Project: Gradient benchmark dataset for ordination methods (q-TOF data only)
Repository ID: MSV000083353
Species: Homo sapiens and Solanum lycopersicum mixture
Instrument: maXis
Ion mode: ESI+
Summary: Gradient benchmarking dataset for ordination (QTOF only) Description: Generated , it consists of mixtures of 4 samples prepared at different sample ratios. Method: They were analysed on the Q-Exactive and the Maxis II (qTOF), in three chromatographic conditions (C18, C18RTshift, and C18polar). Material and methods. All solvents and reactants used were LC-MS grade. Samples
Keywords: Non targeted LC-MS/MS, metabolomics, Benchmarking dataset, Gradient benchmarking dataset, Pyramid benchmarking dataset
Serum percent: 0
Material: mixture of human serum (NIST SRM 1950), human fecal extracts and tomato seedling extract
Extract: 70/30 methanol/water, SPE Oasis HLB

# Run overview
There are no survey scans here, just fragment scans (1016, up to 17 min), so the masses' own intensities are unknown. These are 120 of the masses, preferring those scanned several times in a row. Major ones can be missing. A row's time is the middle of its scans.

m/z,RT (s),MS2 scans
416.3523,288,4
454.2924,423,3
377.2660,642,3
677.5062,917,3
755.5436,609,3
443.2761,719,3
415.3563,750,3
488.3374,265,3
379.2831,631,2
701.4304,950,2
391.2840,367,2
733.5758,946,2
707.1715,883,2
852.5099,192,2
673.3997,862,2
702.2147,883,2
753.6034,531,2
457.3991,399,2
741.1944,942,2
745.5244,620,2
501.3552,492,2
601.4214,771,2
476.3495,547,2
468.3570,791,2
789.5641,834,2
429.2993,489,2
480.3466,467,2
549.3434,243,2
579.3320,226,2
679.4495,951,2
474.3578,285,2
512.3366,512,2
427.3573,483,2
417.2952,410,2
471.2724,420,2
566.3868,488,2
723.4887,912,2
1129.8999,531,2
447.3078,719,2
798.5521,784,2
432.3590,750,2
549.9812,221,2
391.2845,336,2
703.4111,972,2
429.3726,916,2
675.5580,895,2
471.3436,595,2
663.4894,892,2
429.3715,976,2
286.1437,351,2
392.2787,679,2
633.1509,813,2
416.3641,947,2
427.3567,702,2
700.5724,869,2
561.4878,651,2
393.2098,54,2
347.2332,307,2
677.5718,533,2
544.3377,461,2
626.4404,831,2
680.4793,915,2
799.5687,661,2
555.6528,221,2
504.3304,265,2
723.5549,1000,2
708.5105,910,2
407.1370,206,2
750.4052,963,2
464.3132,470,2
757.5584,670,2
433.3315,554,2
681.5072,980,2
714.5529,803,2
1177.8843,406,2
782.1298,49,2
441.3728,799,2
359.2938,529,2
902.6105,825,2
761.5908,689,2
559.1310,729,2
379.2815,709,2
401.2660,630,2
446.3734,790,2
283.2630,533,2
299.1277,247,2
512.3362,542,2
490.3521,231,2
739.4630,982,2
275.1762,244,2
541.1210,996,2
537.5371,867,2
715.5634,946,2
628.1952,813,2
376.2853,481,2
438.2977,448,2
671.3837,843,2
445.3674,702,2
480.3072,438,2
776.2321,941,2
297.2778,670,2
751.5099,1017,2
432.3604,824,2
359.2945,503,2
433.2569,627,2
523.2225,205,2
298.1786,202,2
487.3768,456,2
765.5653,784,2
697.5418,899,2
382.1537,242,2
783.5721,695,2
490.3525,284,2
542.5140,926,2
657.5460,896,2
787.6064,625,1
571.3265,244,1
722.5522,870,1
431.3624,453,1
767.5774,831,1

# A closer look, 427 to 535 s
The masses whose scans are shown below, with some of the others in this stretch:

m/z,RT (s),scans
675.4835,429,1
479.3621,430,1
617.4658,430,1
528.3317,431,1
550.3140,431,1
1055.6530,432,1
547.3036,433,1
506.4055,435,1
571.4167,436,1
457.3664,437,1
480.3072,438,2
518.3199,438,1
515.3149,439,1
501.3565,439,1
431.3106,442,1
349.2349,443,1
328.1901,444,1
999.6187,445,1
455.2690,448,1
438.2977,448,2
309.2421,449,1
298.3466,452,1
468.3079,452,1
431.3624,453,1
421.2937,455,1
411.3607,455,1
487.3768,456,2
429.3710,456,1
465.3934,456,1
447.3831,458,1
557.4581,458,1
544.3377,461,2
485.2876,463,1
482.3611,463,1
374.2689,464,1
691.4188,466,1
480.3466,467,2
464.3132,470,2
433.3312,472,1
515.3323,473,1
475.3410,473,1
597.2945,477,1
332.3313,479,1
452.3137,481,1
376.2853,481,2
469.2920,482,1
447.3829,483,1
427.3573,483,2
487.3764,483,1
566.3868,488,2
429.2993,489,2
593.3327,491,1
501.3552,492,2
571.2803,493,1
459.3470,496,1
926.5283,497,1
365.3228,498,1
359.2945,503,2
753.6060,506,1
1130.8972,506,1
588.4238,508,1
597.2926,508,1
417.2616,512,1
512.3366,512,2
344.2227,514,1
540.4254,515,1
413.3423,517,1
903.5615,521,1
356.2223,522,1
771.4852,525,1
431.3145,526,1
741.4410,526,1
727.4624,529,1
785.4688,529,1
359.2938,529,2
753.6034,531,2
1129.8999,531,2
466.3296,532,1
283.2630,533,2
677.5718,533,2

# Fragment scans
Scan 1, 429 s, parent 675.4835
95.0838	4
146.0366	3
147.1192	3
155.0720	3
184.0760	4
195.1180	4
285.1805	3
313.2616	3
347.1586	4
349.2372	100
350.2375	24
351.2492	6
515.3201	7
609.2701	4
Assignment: Ion formula probably C38H68NaO8+.

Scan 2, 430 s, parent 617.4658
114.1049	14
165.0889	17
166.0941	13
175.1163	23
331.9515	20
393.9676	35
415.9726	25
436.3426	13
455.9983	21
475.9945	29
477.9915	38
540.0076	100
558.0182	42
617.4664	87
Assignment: Ion formula probably C36H64NaO6+. What was isolated is the M+2 isotope of that ion.

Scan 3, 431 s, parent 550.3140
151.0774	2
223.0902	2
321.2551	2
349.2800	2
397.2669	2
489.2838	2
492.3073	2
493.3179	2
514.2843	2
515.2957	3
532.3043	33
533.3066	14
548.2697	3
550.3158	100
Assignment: C31H45NNaO6+; most likely C31H45NO6 as [M+Na]+. No structure assigned. Class: Steroids and steroid derivatives. A better scan would help confirm this.
Chance of each structure for C31H45NO6 [M+Na]+:
- CC(CCC(=O)Nc1ccc(O)c(C(=O)O)c1)C1CCC2C3C(O)CC4CC(O)CCC4(C)C3CCC12C (0.10)
- CC(CCC(=O)Nc1ccc(O)c(C(=O)O)c1)C1CCC2C3CCC4CC(O)CCC4(C)C3CC(O)C12C (in silico) (0.10)
- CC(CCC(=O)c1ccc(O)c(C(=O)O)c1N)C1CCC2C3C(O)CC4CC(O)CCC4(C)C3CCC12C (0.03)
- something else (0.77)

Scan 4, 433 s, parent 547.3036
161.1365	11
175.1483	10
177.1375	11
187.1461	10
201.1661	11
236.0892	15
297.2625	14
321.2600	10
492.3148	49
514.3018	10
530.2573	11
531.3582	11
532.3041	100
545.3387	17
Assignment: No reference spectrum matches. No confident formula.

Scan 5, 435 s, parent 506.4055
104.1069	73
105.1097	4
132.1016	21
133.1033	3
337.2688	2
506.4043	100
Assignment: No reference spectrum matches. Tentative formulas, best first: C27H56NO7+, score 0.84. Fragments with one fitting formula: 104.1069 C5H14NO+.

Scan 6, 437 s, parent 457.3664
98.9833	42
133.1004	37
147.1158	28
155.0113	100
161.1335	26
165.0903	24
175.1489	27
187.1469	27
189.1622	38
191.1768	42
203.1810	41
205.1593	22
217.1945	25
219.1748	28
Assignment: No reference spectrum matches. No confident formula. Fragments with one fitting formula: 133.1004 C10H13+.

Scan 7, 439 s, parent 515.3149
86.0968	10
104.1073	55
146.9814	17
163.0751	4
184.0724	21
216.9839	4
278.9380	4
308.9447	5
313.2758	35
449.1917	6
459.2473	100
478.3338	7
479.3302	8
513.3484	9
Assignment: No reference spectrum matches. No confident formula. Fragments with one fitting formula: 104.1073 C5H14NO+, 86.0968 C5H12N+.

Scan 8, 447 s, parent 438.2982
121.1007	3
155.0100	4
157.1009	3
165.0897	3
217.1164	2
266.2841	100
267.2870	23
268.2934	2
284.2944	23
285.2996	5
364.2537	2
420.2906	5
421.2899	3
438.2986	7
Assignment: A weak lead: LPE O-16:1, C21H44NO6P, [M+H]+. A better scan would help confirm this.

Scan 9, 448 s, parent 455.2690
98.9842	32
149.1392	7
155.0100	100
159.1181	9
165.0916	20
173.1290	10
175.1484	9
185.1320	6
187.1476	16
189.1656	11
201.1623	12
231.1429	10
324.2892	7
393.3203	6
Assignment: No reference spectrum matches. No confident formula. Fragments with one fitting formula: 149.1392 C5H17N4O+.

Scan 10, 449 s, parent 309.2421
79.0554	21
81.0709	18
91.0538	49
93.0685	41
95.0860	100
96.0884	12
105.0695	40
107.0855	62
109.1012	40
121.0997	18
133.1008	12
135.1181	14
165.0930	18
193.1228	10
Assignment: Ion formula C19H33O3+; adduct and structure open. Another ion of the same compound would help confirm this.

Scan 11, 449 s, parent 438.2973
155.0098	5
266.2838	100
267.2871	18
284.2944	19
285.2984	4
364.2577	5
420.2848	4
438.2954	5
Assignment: C21H44NO6P, seen as [M+H]+: LPE O-16:1. Class: ether lysophosphatidylethanolamine.

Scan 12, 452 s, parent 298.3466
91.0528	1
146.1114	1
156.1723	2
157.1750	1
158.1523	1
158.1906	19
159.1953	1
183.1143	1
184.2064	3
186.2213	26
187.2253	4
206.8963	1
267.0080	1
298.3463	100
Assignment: Ion formula C20H44N+; adduct and structure open. Class: Organonitrogen compounds.

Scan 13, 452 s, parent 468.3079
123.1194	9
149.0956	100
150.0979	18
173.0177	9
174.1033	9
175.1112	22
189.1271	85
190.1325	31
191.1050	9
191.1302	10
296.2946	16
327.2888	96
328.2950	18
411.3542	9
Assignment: Lipid: LPE 17:0 (C22H46NO7P, [M+H]+).

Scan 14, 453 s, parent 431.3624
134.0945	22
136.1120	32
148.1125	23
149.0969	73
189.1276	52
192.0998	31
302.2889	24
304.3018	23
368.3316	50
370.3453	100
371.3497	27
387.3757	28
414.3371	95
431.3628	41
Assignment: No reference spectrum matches. No confident formula. Fragments with one fitting formula: 148.1125 C10H14N+, 136.1120 C9H14N+.

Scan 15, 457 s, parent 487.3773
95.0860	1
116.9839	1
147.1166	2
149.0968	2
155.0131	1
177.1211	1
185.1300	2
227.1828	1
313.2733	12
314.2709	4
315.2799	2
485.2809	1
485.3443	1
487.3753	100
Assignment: C29H52NaO4+; most likely C29H52O4 as [M+Na]+. No structure assigned. Another ion of the same compound would help confirm this.

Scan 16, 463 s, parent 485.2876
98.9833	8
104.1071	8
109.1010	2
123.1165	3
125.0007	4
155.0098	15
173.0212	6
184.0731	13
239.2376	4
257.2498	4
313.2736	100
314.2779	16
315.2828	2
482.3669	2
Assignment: Level 3: C22H45O9P | [M+H]+ | LPG 16:0 or isomer. Belongs to lysophosphatidylglycerol.

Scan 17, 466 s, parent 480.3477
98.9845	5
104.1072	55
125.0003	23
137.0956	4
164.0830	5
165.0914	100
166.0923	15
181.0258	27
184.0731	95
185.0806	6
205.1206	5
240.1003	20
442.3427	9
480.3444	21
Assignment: C24H51NO6P+; most likely C24H50NO6P as [M+H]+. No structure assigned. Class: Glycerophospholipids.

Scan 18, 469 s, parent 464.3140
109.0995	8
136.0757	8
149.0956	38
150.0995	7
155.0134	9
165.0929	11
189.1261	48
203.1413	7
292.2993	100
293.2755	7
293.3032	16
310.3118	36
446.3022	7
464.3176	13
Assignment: A weak lead: LPE O-18:2, C23H46NO6P, [M+H]+.

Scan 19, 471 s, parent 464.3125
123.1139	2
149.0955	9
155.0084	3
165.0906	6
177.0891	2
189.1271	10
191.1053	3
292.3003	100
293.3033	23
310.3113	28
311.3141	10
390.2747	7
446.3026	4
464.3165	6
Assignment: Peaks explained: 390.2747 C20H41NO4P+, 310.3113 C20H40NO+, 292.3003 C20H38N+, 189.1271 C13H17O+, 165.0906 C10H13O2+, 149.0955 C10H13O+. C23H47NO6P+; most likely C23H46NO6P as [M+H]+. No structure assigned. Class: Glycerophospholipids.
Chance of each structure for C23H46NO6P [M+H]+:
- CCCCCC=CCC=CCCCCCCCCNCCOP(=O)(O)OCC(O)CO (in silico) (0.14)
- something else (0.86)

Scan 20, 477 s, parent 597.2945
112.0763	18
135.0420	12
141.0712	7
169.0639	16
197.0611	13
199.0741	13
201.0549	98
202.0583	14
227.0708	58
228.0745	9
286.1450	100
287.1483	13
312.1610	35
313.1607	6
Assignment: C36H41N2O6+; most likely C36H40N2O6 as [M+H]+. No structure assigned. Class: Benzodioxoles.
Chance of each structure for C36H40N2O6 [M+H]+:
- O=C(C=CC1C(C=Cc2ccc3c(c2)OCO3)C(C=Cc2ccc3c(c2)OCO3)C1C(=O)N1CCCCC1)N1CCCCC1 (0.10)
- O=C(C=CC1C(C=Cc2ccc3c(c2)OCO3)C(C=CC(=O)N2CCCCC2)C1c1ccc2c(c1)OCO2)N1CCCCC1 (in silico) (0.08)
- Pipercyclobutanamide B, O=C(C=CC1C(C=CC=Cc2ccc3c(c2)OCO3)C(C(=O)N2CCCCC2)C1c1ccc2c(c1)OCO2)N1CCCCC1 (0.06)
- something else (0.76)

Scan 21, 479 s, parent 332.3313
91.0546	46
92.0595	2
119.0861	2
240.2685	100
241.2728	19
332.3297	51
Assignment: [M]+ of C23H42N: Benzyl-dimethyl-tetradecylammonium, CCCCCCCCCCCCCC[N+](C)(C)Cc1ccccc1, or an isomer much like it. Class: Benzene and substituted derivatives.
Chance of each structure for C23H42N [M]+:
- Benzyl-dimethyl-tetradecylammonium, CCCCCCCCCCCCCC[N+](C)(C)Cc1ccccc1 (0.49)
- something else (0.51)

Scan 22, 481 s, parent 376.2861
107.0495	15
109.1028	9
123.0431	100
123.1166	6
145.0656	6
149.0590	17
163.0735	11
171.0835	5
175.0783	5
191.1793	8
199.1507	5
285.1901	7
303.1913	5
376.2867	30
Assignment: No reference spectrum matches. No confident formula. Fragments with one fitting formula: 123.1166 C9H15+, 107.0495 C7H7O+.

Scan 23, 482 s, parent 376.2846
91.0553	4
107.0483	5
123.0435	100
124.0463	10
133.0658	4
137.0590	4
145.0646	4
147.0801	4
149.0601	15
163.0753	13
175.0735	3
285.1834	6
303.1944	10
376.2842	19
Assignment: Fragments: 163.0753 C10H11O2+, 149.0601 C9H9O2+, 123.0435 C7H7O2+. Ion formula C23H38NO3+; adduct and structure open. Class: Phenols.

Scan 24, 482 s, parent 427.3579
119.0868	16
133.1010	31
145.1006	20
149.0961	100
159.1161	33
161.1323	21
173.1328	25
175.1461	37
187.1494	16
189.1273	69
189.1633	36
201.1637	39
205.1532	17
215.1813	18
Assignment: Peaks explained: 201.1637 C15H21+, 189.1633 C14H21+, 189.1273 C13H17O+, 159.1161 C12H15+, 149.0961 C10H13O+, 133.1010 C10H13+. C29H47O2+; most likely C29H46O2 as [M+H]+. No structure assigned.

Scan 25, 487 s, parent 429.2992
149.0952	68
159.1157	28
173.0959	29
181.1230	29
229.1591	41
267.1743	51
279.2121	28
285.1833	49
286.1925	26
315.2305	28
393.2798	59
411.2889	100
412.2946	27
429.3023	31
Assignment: Assigned product ions: 411.2889 C27H39O3+, 393.2798 C27H37O2+, 285.1833 C19H25O2+, 267.1743 C19H23O+, 229.1591 C16H21O+, 149.0952 C10H13O+. Ion formula C27H41O4+; adduct and structure open.

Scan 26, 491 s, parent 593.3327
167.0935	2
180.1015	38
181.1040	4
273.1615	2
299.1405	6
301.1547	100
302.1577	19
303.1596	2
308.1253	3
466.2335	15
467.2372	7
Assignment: C33H45N4O6+; most likely C33H44N4O6 as [M+H]+. No structure assigned. Class: Tetrapyrroles and derivatives.

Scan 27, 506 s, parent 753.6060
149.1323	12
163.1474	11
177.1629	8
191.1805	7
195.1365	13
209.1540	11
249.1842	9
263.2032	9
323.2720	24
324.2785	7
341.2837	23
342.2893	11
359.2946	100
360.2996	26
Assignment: Fragments: 359.2946 C24H39O2+, 323.2720 C24H35+. Ion formula C48H81O6+; adduct and structure open. Class: Steroids and steroid derivatives.

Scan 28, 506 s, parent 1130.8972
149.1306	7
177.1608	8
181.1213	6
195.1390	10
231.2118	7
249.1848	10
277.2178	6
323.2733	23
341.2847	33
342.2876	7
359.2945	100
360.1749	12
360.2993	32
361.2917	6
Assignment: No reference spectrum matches. No confident formula.

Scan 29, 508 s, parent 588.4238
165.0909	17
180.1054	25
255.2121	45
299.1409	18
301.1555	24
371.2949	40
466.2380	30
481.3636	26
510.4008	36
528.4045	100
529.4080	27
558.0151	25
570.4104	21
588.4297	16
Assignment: Ion formula probably C35H58NO6+. A better scan would help confirm this.

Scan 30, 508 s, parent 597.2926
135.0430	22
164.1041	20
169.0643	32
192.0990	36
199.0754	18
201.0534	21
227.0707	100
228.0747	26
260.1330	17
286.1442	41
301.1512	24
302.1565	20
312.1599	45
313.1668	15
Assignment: Fragments: 312.1599 C19H22NO3+, 286.1442 C17H20NO3+, 227.0707 C14H11O3+. C36H41N2O6+; most likely C36H40N2O6 as [M+H]+. No structure assigned. Class: Benzodioxoles.
Chance of each structure for C36H40N2O6 [M+H]+:
- O=C(C1C=CC(C=Cc2ccc3c(c2)OCO3)C(C=Cc2ccc3c(c2)OCO3)C1C(=O)N1CCCCC1)N1CCCCC1 (0.07)
- Pipercyclobutanamide B, O=C(C=CC1C(C=CC=Cc2ccc3c(c2)OCO3)C(C(=O)N2CCCCC2)C1c1ccc2c(c1)OCO2)N1CCCCC1 (0.05)
- O=C(C=CC1C(C=Cc2ccc3c(c2)OCO3)C(C=Cc2ccc3c(c2)OCO3)C1C(=O)N1CCCCC1)N1CCCCC1 (0.04)
- O=C(C=CC1C(C=Cc2ccc3c(c2)OCO3)C(C=CC(=O)N2CCCCC2)C1c1ccc2c(c1)OCO2)N1CCCCC1 (in silico) (0.04)
- something else (0.80)

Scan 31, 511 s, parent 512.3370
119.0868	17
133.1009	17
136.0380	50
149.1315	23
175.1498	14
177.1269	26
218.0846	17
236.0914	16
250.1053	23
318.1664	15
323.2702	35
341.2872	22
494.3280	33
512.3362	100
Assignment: Ion formula probably C31H46NO5+. A better scan would help confirm this.

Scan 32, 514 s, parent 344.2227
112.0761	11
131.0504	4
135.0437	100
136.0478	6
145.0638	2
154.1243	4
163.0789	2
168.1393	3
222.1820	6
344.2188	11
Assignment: Assigned product ions: 145.0638 C10H9O+, 135.0437 C8H7O2+, 112.0761 C6H10NO+. [M+H]+ of Piperolein B (C21H29NO3); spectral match. C1CCN(C(=O)CCCCCCC=Cc2ccc3c(c2)OCO3)CC1. Compound class: Organoheterocyclic compounds > Benzodioxoles.

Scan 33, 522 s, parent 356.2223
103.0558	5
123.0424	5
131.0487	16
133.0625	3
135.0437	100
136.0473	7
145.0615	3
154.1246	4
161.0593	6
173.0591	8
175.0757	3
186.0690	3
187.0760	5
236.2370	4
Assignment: Ion formula C22H30NO3+; adduct and structure open. Class: Benzodioxoles.

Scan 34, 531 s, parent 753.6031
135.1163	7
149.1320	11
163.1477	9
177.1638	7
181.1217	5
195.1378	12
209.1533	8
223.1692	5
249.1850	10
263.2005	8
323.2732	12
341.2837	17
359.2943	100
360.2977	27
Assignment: Assigned product ions: 359.2943 C24H39O2+, 341.2837 C24H37O+, 323.2732 C24H35+. Ion formula C48H81O6+; adduct and structure open. Class: Steroids and steroid derivatives.

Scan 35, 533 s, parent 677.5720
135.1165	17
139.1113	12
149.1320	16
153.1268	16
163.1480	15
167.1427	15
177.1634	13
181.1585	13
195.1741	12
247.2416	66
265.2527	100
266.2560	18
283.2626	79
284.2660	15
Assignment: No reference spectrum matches. Tentative formulas, best first: C42H77O6+, score 0.77. If right, neutral C42H76O6, [M+H]+. Fragments with one fitting formula: 163.1480 C12H19+, 149.1320 C11H17+, 135.1165 C10H15+.

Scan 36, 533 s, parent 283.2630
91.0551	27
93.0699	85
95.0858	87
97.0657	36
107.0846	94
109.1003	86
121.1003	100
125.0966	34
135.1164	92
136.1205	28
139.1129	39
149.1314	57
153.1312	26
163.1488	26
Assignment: C18H35O2+; most likely C18H34O2 as [M+H]+. No structure assigned. Class: Fatty Acyls.

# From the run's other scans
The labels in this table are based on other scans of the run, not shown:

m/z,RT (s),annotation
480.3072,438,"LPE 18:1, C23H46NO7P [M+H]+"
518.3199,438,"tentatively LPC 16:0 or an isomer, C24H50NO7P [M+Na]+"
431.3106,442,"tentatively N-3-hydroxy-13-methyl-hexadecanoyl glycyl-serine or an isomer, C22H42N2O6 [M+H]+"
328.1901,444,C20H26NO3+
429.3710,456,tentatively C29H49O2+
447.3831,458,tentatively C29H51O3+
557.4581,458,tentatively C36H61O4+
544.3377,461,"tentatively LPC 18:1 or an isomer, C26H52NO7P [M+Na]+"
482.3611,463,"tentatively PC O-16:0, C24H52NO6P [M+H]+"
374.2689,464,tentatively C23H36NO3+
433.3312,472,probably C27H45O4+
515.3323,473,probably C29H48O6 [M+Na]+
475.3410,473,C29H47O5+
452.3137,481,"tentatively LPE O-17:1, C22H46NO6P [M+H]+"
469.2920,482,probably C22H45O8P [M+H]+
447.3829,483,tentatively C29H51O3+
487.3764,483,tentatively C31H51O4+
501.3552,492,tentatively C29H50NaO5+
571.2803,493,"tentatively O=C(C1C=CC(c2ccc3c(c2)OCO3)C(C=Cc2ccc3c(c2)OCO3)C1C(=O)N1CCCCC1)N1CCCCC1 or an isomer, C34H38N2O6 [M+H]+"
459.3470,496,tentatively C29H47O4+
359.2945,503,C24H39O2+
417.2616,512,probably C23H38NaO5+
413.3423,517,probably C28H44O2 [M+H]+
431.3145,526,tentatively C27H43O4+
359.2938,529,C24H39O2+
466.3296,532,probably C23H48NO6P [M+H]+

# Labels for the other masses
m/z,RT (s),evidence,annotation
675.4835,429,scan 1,tentatively C38H68NaO8+
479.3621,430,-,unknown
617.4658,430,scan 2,perhaps an isotope peak of C36H64NaO6+
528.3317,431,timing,probably [M+H]+ of the molecule that gives 550.3140 (C31H45NO6)
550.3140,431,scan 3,probably C31H45NO6 [M+Na]+
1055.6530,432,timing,probably [2M+H]+ of the molecule that gives 550.3140 (C31H45NO6)
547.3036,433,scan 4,unknown
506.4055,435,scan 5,unknown
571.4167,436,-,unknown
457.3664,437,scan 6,unknown
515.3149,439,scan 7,unknown
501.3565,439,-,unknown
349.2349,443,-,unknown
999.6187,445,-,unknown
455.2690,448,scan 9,unknown
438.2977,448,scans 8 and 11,"putatively LPE O-16:1, C21H44NO6P [M+H]+"
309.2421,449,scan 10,probably C19H33O3+
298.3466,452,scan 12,C20H44N+
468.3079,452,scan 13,"LPE 17:0, C22H46NO7P [M+H]+"
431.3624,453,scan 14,unknown
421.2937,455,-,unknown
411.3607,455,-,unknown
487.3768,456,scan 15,probably C29H52O4 [M+Na]+
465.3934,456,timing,probably [M+H]+ of the molecule that gives 487.3768 (C29H52O4)
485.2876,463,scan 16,"tentatively LPG 16:0 or an isomer, C22H45O9P [M+H]+"
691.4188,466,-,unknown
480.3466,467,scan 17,probably C24H50NO6P [M+H]+
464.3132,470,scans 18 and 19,"tentatively LPE O-18:2, C23H46NO6P [M+H]+"
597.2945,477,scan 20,probably C36H40N2O6 [M+H]+
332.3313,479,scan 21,"Benzyl-dimethyl-tetradecylammonium or an isomer, C23H42N [M]+, usually a lab contaminant"
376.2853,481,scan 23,C23H38NO3+
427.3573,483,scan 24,probably C29H46O2 [M+H]+
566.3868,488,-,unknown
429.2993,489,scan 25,C27H41O4+
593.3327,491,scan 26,probably C33H44N4O6 [M+H]+
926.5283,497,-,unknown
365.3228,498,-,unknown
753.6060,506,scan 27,C48H81O6+
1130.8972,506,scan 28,unknown
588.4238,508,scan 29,tentatively C35H58NO6+
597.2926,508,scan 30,probably C36H40N2O6 [M+H]+
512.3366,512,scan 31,tentatively C31H46NO5+
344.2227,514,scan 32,"putatively Piperolein B, C21H29NO3 [M+H]+"
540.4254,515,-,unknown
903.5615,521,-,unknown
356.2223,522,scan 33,C22H30NO3+
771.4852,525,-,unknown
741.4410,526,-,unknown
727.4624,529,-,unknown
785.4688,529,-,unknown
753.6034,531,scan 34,C48H81O6+
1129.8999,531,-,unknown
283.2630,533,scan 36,probably C18H34O2 [M+H]+
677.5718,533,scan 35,unknown

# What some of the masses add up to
- At 431 s, 3 masses probably come from one molecule, C31H45NO6: 550.3140 [M+Na]+, 528.3317 [M+H]+ and 1055.6530 [2M+H]+.
- At 456 s, 2 masses probably come from one molecule, C29H52O4: 487.3768 [M+Na]+ and 465.3934 [M+H]+.